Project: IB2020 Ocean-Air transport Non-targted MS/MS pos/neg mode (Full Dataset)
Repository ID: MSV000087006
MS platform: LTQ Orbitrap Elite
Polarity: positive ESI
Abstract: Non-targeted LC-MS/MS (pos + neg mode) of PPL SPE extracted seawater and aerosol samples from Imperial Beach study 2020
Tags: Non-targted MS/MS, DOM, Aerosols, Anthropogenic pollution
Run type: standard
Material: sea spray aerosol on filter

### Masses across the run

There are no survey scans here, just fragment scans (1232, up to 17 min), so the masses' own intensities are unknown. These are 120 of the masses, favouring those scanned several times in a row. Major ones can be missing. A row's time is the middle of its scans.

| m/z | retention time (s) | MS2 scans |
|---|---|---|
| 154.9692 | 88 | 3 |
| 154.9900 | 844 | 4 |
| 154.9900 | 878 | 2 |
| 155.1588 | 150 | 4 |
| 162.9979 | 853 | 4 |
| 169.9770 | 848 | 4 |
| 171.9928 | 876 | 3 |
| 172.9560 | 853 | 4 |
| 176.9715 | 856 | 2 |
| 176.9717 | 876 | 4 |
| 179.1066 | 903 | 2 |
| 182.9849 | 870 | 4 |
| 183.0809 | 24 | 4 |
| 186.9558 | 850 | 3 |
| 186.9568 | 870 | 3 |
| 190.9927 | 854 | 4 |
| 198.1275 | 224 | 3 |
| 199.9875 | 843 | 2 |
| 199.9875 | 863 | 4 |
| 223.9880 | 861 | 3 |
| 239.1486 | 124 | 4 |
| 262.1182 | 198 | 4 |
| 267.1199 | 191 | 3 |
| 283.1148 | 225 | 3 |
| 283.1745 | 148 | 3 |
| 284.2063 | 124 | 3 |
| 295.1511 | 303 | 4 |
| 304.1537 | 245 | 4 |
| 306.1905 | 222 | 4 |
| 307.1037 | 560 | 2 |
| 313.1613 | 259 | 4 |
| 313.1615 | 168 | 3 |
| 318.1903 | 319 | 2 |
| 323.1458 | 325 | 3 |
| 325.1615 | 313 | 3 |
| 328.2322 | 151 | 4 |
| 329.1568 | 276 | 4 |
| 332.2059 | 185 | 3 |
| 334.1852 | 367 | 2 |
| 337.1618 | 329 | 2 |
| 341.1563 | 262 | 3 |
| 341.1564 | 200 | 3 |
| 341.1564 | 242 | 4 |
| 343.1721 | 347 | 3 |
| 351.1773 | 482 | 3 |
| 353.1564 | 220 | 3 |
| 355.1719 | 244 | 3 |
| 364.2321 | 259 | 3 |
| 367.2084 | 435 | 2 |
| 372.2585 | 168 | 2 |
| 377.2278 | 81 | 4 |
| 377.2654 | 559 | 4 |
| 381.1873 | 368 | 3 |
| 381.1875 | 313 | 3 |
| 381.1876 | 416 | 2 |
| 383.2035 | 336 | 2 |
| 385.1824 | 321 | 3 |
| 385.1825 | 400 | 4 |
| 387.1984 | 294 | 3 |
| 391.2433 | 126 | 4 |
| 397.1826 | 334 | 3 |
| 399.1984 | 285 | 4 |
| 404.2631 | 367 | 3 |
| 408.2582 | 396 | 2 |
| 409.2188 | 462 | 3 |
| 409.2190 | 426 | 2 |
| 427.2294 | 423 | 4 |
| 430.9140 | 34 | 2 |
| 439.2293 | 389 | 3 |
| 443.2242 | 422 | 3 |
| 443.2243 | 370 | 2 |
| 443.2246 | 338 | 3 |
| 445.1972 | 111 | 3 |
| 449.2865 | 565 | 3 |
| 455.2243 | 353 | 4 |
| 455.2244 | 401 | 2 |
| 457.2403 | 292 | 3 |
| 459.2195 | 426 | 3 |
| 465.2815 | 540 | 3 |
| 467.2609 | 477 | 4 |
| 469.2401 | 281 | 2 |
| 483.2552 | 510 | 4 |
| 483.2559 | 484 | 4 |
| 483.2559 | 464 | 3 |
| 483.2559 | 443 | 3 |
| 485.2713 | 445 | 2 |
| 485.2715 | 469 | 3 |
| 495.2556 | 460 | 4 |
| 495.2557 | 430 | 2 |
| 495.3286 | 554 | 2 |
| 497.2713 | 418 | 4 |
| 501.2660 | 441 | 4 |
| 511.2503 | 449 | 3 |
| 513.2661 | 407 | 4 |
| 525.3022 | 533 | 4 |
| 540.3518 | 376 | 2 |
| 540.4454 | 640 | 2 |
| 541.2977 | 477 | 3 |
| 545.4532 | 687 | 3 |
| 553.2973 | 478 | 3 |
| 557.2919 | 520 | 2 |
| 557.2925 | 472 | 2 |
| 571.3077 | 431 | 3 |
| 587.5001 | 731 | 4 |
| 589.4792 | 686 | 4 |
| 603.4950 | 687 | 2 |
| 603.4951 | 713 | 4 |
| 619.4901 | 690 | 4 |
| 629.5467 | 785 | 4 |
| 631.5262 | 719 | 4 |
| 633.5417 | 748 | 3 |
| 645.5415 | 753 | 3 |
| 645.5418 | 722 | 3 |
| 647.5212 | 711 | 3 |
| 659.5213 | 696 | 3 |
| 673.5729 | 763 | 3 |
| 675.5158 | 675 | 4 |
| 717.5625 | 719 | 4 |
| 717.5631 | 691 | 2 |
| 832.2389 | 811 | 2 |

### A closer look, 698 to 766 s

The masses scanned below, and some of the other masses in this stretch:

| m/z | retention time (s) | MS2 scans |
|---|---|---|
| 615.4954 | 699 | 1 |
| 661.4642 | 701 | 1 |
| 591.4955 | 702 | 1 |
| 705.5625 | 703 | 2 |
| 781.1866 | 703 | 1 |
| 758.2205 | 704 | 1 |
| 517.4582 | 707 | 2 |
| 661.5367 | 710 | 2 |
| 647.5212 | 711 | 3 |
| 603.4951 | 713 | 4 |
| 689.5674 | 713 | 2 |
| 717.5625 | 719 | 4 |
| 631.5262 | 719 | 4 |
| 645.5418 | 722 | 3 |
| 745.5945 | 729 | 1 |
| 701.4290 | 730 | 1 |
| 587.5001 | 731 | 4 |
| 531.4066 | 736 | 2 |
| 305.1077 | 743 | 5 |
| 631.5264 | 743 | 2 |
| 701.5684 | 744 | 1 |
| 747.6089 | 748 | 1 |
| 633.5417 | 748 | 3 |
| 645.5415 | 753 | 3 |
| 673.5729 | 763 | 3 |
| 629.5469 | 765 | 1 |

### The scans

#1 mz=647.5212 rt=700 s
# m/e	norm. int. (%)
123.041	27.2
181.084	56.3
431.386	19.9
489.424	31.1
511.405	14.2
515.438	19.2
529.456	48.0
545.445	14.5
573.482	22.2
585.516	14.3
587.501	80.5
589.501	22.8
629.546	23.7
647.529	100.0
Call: Losses from the precursor: C2H4O2 to 587.501. Formula: undetermined. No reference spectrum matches.

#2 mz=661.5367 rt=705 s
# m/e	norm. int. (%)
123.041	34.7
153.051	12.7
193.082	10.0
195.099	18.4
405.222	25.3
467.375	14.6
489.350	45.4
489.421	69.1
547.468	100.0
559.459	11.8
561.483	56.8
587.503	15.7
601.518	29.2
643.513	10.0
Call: Likely formula C39H74O6 ([M+Na]+, ion C39H74NaO6+). A better scan would help confirm this.
Fragment ions:
- m/z 601.518 C39H69O4+
- m/z 587.503 C38H67O4+
- m/z 547.468 C33H64NaO4+
- m/z 195.099 C9H16NaO3+
- m/z 193.082 C9H14NaO3+
- m/z 153.051 C6H10NaO3+

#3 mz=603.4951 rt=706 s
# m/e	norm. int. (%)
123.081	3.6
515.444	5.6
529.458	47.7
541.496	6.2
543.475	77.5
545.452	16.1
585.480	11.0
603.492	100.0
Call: Ion formula probably C36H68NaO5+.
Fragment ions:
- m/z 603.492 C36H68NaO5+ (precursor)
- m/z 515.444 C34H59O3+
- m/z 123.081 C8H11O+

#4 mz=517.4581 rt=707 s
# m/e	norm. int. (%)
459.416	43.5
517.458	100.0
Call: Ion formula probably C32H62NaO3+.
Fragment ions:
- m/z 517.458 C32H62NaO3+ (precursor)
- m/z 459.416 C29H56NaO2+

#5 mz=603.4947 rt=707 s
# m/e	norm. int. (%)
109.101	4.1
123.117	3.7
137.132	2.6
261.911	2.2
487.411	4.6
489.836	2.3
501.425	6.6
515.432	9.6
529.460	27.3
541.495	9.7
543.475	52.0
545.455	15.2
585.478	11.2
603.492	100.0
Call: Ion formula probably C36H68NaO5+.
Fragment ions:
- m/z 603.492 C36H68NaO5+ (precursor)
- m/z 543.475 C36H63O3+
- m/z 541.495 C35H66NaO2+
- m/z 529.460 C35H61O3+
- m/z 501.425 C31H58NaO3+
- m/z 487.411 C30H56NaO3+
- m/z 137.132 C10H17+
- m/z 123.117 C9H15+
- m/z 109.101 C8H13+

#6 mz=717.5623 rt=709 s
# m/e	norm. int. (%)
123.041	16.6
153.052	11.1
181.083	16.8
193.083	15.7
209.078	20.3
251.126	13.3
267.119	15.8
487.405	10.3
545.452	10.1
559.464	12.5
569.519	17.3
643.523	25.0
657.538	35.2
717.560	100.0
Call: Losses from the precursor: C2H4O2 to 657.538. Formula: undetermined. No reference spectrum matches.

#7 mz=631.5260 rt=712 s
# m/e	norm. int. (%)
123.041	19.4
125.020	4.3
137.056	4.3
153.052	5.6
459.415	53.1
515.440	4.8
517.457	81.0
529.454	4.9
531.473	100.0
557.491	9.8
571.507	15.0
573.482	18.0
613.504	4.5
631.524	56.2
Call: Ion formula probably C38H72NaO5+.
Fragment ions:
- m/z 631.524 C38H72NaO5+ (precursor)
- m/z 573.482 C35H66NaO4+
- m/z 571.507 C38H67O3+
- m/z 531.473 C33H64NaO3+
- m/z 517.457 C32H62NaO3+
- m/z 515.440 C32H60NaO3+
- m/z 459.415 C29H56NaO2+
- m/z 153.052 C6H10NaO3+
- m/z 137.056 C6H10NaO2+
- m/z 125.020 C4H6NaO3+

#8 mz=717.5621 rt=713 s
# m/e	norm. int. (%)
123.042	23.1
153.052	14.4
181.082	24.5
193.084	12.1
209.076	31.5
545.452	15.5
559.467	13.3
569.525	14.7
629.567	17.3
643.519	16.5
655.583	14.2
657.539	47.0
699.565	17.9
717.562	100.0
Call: Losses from the precursor: C2H4O2 to 657.539. Formula: undetermined. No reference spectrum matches.

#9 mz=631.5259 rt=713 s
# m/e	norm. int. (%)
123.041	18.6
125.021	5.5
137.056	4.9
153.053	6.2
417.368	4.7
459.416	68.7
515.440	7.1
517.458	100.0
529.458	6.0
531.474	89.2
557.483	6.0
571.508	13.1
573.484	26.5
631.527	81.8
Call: Ion formula probably C38H72NaO5+.
Fragment ions:
- m/z 631.527 C38H72NaO5+ (precursor)
- m/z 571.508 C38H67O3+
- m/z 515.440 C32H60NaO3+
- m/z 459.416 C29H56NaO2+
- m/z 417.368 C26H50NaO2+
- m/z 153.053 C6H10NaO3+
- m/z 137.056 C6H10NaO2+
- m/z 125.021 C4H6NaO3+

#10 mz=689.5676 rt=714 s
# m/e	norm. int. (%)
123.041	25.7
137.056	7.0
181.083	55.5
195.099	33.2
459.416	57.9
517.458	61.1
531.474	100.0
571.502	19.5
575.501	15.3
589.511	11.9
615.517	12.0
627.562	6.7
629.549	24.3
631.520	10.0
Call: Tentative formulas, best first: C41H78NaO6+, score 0.09. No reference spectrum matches.

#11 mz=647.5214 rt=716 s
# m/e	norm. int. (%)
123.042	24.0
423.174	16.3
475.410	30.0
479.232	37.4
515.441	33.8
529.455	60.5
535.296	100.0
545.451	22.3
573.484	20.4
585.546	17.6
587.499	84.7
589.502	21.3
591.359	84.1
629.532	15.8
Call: Ion formula probably C38H72NaO6+.

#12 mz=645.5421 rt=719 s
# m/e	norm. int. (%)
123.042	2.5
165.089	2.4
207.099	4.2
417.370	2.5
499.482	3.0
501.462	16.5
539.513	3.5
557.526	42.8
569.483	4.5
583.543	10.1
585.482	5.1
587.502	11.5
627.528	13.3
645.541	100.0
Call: Ion formula probably C39H74NaO5+.
Fragment ions:
- m/z 645.541 C39H74NaO5+ (precursor)
- m/z 627.528 C39H72NaO4+
- m/z 585.482 C36H66NaO4+
- m/z 583.543 C38H72NaO2+
- m/z 539.513 C36H68NaO+
- m/z 501.462 C32H62NaO2+
- m/z 499.482 C33H64NaO+
- m/z 207.099 C10H16NaO3+
- m/z 165.089 C8H14NaO2+

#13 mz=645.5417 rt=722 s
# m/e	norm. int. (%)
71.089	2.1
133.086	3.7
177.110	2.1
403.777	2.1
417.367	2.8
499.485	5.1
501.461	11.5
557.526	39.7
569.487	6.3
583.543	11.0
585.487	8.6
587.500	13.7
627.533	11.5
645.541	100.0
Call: Ion formula probably C39H74NaO5+.
Fragment ions:
- m/z 645.541 C39H74NaO5+ (precursor)
- m/z 627.533 C39H72NaO4+
- m/z 569.487 C36H66NaO3+
- m/z 501.461 C32H62NaO2+

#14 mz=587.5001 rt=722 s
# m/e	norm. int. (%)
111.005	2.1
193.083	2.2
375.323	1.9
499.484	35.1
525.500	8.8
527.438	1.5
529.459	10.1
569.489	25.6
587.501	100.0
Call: Ion formula probably C36H68NaO4+.
Fragment ions:
- m/z 587.501 C36H68NaO4+ (precursor)
- m/z 569.489 C36H66NaO3+
- m/z 525.500 C35H66NaO+
- m/z 193.083 C9H14NaO3+
- m/z 111.005 C3H4NaO3+

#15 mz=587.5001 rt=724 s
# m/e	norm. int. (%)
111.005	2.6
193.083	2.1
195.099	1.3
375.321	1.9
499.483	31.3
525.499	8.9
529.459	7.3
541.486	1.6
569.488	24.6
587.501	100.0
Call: Ion formula probably C36H68NaO4+.
Fragment ions:
- m/z 587.501 C36H68NaO4+ (precursor)
- m/z 569.488 C36H66NaO3+
- m/z 525.499 C35H66NaO+
- m/z 499.483 C33H64NaO+
- m/z 375.321 C23H44NaO2+
- m/z 195.099 C9H16NaO3+
- m/z 193.083 C9H14NaO3+
- m/z 111.005 C3H4NaO3+

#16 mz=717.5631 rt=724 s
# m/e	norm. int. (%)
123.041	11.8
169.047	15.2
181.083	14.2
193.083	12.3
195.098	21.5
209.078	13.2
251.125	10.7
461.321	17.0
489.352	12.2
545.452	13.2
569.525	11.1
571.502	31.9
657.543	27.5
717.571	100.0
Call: Losses from the precursor: C2H4O2 to 657.543. Tentative formulas, best first: C42H78NaO7+, score 0.11. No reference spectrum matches.

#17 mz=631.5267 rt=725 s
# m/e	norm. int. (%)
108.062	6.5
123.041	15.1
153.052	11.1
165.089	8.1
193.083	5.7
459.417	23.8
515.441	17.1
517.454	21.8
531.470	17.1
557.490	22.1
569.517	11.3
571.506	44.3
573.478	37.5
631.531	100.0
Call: Losses from the precursor: C2H4O2 to 571.506. Formula: undetermined. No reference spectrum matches.

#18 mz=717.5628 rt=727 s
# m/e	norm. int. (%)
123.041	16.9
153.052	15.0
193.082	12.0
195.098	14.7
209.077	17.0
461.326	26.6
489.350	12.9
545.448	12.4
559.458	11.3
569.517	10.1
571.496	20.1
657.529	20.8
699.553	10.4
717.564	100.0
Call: Losses from the precursor: H2O to 699.553. Formula: undetermined. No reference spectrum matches.

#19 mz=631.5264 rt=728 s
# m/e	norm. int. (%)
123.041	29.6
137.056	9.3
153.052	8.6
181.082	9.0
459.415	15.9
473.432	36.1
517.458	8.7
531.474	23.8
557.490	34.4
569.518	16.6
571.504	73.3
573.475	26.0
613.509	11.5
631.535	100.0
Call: Losses from the precursor: C2H4O2 to 571.504. Tentative formulas, best first: C38H72NaO5+, score 0.08. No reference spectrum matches.

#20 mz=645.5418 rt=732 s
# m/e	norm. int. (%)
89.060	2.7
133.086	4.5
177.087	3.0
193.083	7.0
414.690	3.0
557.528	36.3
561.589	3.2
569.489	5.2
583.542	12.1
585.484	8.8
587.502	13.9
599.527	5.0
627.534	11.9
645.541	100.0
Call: Ion formula probably C39H74NaO5+.
Fragment ions:
- m/z 645.541 C39H74NaO5+ (precursor)
- m/z 585.484 C36H66NaO4+
- m/z 583.542 C38H72NaO2+
- m/z 557.528 C38H69O2+
- m/z 193.083 C9H14NaO3+

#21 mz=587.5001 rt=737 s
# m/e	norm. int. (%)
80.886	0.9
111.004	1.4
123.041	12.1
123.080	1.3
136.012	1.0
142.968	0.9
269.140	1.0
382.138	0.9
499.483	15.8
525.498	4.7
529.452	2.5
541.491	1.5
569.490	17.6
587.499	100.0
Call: Likely formula C36H68O4 ([M+Na]+, ion C36H68NaO4+).
Fragment ions:
- m/z 587.499 C36H68NaO4+ (precursor)
- m/z 569.490 C36H66NaO3+
- m/z 525.498 C35H66NaO+
- m/z 499.483 C33H64NaO+
- m/z 123.080 C8H11O+
- m/z 111.004 C3H4NaO3+

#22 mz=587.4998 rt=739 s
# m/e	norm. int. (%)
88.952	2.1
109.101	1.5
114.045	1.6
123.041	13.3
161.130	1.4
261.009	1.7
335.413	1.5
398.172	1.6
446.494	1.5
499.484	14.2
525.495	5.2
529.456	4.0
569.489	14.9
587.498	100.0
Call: Likely formula C36H68O4 ([M+Na]+, ion C36H68NaO4+).
Fragment ions:
- m/z 587.498 C36H68NaO4+ (precursor)
- m/z 569.489 C36H66NaO3+
- m/z 529.456 C33H62NaO3+
- m/z 114.045 C9H6+•
- m/z 109.101 C8H13+

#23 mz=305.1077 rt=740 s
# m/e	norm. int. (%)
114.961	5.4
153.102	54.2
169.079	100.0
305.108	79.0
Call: diazinon, CCOP(=S)(OCC)Oc1cc(C)nc(C(C)C)n1; C12H21N2O3PS, [M+H]+. No standard was run.
Structure candidates for C12H21N2O3PS [M+H]+, most likely first:
- 93% diazinon, CCOP(=S)(OCC)Oc1cc(C)nc(C(C)C)n1
- 7% something else
Fragment ions:
- m/z 305.108 C12H22N2O3PS+ (precursor)
- m/z 169.079 C8H13N2S+
- m/z 114.961 H4O3PS+

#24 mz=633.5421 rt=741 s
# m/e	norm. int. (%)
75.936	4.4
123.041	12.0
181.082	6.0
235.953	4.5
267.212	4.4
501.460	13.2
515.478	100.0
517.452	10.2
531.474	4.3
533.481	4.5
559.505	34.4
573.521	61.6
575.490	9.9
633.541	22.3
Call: Losses from the precursor: C2H4O2 to 573.521. Tentative formulas, best first: C38H74NaO5+, score 0.08. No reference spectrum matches.

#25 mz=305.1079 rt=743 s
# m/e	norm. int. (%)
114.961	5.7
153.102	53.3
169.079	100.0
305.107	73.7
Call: diazinon, CCOP(=S)(OCC)Oc1cc(C)nc(C(C)C)n1; C12H21N2O3PS, [M+H]+. No standard was run.
Structure candidates for C12H21N2O3PS [M+H]+, most likely first:
- 93% diazinon, CCOP(=S)(OCC)Oc1cc(C)nc(C(C)C)n1
- 7% something else
Fragment ions:
- m/z 305.107 C12H22N2O3PS+ (precursor)
- m/z 169.079 C8H13N2S+
- m/z 114.961 H4O3PS+

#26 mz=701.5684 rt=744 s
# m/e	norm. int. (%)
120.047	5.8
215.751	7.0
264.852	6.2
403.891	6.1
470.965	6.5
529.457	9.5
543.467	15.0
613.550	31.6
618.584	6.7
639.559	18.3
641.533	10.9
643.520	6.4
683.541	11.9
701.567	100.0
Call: Ion formula probably C42H78NaO6+. This ion alone may not settle the call.

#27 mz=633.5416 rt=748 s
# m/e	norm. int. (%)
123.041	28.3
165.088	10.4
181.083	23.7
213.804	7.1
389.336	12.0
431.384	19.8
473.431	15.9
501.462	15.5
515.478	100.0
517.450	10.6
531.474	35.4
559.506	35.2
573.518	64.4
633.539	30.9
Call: Losses from the precursor: C2H4O2 to 573.518. Tentative formulas, best first: C38H74NaO5+, score 0.15. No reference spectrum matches.

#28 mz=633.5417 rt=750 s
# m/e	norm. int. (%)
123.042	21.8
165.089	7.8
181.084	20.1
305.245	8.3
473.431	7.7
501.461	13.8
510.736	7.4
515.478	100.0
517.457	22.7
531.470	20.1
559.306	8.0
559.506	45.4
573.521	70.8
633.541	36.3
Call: Losses from the precursor: C2H4O2 to 573.521. Tentative formulas, best first: C38H74NaO5+, score 0.11. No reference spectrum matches.

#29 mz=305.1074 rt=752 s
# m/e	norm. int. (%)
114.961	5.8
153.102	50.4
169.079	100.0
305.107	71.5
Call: diazinon, CCOP(=S)(OCC)Oc1cc(C)nc(C(C)C)n1; C12H21N2O3PS, [M+H]+. No standard was run.
Structure candidates for C12H21N2O3PS [M+H]+, most likely first:
- 93% diazinon, CCOP(=S)(OCC)Oc1cc(C)nc(C(C)C)n1
- 7% something else
Fragment ions:
- m/z 305.107 C12H22N2O3PS+ (precursor)
- m/z 169.079 C8H13N2S+
- m/z 114.961 H4O3PS+

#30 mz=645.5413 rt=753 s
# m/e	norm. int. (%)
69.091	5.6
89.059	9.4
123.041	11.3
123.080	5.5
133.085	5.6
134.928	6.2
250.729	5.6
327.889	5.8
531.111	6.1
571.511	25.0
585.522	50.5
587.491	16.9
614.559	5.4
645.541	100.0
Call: Ion formula probably C39H74NaO5+.
Fragment ions:
- m/z 645.541 C39H74NaO5+ (precursor)
- m/z 585.522 C39H69O3+
- m/z 123.080 C8H11O+

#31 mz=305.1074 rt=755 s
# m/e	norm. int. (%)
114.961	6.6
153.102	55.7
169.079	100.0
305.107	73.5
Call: diazinon, CCOP(=S)(OCC)Oc1cc(C)nc(C(C)C)n1; C12H21N2O3PS, [M+H]+. No standard was run.
Structure candidates for C12H21N2O3PS [M+H]+, most likely first:
- 93% diazinon, CCOP(=S)(OCC)Oc1cc(C)nc(C(C)C)n1
- 7% something else
Fragment ions:
- m/z 305.107 C12H22N2O3PS+ (precursor)
- m/z 169.079 C8H13N2S+
- m/z 114.961 H4O3PS+

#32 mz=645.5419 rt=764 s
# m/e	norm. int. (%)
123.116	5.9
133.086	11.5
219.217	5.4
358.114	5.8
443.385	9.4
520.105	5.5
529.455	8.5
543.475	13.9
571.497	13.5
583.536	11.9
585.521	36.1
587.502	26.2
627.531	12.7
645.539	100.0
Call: Ion formula probably C39H74NaO5+.
Fragment ions:
- m/z 645.539 C39H74NaO5+ (precursor)
- m/z 627.531 C39H72NaO4+
- m/z 585.521 C37H70NaO3+
- m/z 543.475 C36H63O3+
- m/z 529.455 C33H62NaO3+
- m/z 443.385 C28H52NaO2+
- m/z 123.116 C9H15+

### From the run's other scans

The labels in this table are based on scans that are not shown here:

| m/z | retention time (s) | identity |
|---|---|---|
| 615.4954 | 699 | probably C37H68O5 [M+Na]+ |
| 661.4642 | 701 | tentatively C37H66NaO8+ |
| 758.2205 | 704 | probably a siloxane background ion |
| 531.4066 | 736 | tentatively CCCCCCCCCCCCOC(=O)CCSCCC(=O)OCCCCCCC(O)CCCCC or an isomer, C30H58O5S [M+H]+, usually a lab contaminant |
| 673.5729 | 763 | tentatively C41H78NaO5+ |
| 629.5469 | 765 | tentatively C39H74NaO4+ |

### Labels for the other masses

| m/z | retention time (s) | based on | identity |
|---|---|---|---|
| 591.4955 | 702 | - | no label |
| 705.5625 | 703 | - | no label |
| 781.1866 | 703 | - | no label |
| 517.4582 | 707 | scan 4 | tentatively C32H62NaO3+ |
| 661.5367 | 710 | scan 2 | probably C39H74O6 [M+Na]+ |
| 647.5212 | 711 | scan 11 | tentatively C38H72NaO6+ |
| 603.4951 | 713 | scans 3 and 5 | tentatively C36H68NaO5+ |
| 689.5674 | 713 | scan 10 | no label |
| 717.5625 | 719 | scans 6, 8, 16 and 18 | no label |
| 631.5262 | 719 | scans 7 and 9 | tentatively C38H72NaO5+ |
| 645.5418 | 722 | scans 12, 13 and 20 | tentatively C39H74NaO5+ |
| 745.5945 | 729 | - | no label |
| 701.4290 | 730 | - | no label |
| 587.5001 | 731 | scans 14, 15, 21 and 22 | probably C36H68O4 [M+Na]+ |
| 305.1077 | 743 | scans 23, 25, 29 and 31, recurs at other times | diazinon, C12H21N2O3PS [M+H]+ (perhaps background, or a peak's tail) |
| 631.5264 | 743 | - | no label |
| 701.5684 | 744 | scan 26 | tentatively C42H78NaO6+ |
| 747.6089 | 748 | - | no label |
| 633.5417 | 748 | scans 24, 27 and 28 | no label |
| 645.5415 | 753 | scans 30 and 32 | tentatively C39H74NaO5+ |